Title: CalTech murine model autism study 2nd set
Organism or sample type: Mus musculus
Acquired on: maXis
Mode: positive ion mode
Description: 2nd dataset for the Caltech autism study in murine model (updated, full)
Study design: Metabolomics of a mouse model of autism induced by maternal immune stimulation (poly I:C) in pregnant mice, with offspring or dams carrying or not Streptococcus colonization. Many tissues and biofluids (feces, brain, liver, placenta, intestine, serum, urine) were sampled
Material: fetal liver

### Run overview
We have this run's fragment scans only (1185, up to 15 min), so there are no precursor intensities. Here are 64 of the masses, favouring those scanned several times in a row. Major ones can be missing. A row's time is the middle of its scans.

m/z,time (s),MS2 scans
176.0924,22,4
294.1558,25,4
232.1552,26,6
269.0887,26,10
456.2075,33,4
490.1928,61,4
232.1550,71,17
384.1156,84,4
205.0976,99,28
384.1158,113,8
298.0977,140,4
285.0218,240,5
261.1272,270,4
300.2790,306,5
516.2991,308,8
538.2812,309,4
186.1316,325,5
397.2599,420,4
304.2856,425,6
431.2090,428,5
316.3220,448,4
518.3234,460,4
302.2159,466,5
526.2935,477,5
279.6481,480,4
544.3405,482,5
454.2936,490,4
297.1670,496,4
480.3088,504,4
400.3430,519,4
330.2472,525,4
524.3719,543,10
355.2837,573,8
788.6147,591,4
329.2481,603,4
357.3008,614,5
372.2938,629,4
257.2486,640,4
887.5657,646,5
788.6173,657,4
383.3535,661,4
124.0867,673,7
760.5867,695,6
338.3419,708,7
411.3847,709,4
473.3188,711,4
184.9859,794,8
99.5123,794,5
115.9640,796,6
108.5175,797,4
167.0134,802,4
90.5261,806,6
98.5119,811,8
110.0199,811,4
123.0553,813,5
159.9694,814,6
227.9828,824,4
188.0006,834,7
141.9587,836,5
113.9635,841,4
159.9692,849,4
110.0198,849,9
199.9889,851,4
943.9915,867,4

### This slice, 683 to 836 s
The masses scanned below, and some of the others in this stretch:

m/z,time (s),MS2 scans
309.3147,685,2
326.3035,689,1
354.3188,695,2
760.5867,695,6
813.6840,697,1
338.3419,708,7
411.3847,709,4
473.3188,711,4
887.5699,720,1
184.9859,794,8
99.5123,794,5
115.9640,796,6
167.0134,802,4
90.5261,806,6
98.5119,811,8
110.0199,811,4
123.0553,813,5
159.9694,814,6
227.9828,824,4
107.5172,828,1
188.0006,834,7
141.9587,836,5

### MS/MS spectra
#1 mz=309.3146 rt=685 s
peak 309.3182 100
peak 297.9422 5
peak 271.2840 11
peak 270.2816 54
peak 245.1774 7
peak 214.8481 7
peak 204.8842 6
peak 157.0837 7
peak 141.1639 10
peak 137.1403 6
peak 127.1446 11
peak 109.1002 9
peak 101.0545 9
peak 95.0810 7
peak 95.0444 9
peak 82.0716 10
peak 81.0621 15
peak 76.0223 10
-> Tentative composition C21H41O+. This ion alone may not settle the call.

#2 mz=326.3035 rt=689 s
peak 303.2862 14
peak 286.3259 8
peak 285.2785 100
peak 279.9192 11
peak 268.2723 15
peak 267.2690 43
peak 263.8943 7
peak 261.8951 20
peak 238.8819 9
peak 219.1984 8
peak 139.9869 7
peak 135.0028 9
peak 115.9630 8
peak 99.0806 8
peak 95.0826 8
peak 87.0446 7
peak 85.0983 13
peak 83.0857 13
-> Fragments with one fitting formula: 87.0446 C4H7O2+, 83.0857 C6H11+. Candidate ion formulas, none certain: C20H40NO2+ 0.11.

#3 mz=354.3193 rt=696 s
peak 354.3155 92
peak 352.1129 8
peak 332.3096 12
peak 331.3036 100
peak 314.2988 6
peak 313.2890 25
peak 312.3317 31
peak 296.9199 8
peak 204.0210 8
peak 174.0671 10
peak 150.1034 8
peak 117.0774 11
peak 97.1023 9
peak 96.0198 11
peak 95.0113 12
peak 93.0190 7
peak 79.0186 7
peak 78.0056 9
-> Fragments with one fitting formula: 97.1023 C7H13+, 79.0186 C5H3O+.

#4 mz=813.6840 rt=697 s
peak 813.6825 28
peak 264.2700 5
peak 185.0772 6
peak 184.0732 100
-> [M+H]+ of SM 42:2;O2, C47H93N2O6P (rule-based lipid annotation). Sum composition; the individual chains are not resolved.
Peak assignments: 184.0732 C5H15NO4P+; 264.2700 C18H34N+; 813.6825 C47H94N2O6P+ (precursor)

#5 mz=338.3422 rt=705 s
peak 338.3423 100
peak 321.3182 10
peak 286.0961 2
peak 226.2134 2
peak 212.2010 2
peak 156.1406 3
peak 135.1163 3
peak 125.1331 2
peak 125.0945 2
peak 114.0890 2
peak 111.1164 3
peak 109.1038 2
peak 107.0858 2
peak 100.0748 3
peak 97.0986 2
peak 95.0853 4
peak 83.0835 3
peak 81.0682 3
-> Probably FA 22:1 amide, C22H43NO, as [M+H]+.

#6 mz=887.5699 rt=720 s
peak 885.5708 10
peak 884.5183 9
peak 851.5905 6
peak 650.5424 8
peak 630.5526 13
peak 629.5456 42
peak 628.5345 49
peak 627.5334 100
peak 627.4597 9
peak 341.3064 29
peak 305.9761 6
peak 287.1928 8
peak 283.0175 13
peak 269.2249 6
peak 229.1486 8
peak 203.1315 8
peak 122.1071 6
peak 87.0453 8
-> Probably PI 38:4, C47H83O13P, as [M+H]+. Estimated probability 0.75.
Peak assignments: 87.0453 C4H7O2+; 269.2249 C20H29+; 283.0175 C15H8O4P+; 341.3064 C21H41O3+; 627.5334 C41H71O4+

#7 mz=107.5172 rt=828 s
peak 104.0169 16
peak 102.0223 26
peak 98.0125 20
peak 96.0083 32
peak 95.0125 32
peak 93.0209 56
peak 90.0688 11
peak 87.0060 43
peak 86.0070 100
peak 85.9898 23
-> Not annotated.

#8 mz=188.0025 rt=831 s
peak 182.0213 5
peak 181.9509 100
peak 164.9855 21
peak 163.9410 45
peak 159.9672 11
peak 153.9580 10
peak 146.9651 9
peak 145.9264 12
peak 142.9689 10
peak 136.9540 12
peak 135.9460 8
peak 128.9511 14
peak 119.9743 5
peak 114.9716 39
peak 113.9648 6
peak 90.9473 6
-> Reads as inorganic or metal-containing ion. Estimated probability 0.80.

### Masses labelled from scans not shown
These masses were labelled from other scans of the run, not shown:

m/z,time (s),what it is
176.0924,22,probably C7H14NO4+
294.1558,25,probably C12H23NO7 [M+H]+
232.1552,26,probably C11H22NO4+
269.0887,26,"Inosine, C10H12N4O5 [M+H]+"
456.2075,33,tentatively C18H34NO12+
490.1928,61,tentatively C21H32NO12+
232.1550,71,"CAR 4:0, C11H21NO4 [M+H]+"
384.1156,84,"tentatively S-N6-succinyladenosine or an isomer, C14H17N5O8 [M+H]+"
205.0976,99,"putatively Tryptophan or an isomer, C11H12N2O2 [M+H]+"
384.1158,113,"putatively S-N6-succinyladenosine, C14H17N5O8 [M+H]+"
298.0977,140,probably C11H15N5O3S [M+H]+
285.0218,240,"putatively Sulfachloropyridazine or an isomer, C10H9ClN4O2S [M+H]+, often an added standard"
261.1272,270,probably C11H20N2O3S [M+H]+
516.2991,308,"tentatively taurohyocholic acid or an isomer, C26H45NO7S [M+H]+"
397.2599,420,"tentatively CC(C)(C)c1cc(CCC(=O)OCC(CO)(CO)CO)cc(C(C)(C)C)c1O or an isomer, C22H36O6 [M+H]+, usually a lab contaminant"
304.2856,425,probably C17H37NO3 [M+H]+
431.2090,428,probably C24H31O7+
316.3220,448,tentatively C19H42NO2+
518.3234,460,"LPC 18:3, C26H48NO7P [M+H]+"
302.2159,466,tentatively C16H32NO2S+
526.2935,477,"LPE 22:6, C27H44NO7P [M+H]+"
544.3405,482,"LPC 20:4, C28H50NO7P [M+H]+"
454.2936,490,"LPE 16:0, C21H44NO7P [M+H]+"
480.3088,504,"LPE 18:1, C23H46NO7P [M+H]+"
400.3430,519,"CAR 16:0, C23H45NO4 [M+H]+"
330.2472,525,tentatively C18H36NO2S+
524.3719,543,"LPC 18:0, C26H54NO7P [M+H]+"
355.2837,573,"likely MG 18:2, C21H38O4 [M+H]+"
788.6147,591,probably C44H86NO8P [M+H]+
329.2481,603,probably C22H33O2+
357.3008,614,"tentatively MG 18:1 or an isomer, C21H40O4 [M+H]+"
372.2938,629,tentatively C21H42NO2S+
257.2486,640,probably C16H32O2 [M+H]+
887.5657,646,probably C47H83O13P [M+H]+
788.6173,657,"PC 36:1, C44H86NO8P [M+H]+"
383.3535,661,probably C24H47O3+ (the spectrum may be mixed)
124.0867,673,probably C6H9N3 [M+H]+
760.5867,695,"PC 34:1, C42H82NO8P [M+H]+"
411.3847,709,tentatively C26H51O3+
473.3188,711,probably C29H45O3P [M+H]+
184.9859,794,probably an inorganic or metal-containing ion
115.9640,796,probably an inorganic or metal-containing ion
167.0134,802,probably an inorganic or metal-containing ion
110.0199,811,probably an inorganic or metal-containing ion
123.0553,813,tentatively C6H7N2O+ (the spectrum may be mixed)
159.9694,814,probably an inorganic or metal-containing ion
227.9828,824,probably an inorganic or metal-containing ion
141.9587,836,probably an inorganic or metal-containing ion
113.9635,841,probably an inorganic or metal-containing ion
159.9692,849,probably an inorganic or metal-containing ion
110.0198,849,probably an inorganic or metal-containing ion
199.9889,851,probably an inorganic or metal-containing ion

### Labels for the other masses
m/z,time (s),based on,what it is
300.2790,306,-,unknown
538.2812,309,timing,probably [M+Na]+ of the molecule that gives 516.2991 (tentatively taurohyocholic acid or an isomer)
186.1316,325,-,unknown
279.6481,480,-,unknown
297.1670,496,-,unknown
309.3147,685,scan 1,tentatively C21H41O+
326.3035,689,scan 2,unknown
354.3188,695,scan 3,unknown
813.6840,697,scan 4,"SM 42:2;O2, C47H93N2O6P [M+H]+"
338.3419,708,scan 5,"likely FA 22:1 amide, C22H43NO [M+H]+, usually a lab contaminant"
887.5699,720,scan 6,"likely PI 38:4, C47H83O13P [M+H]+"
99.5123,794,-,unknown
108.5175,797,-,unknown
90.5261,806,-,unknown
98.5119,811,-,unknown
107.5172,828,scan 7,unknown
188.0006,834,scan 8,probably an inorganic or metal-containing ion
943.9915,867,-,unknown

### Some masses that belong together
- At 308 s, 2 masses probably come from one molecule, tentatively taurohyocholic acid or an isomer (C26H45NO7S): 516.2991 [M+H]+ and 538.2812 [M+Na]+.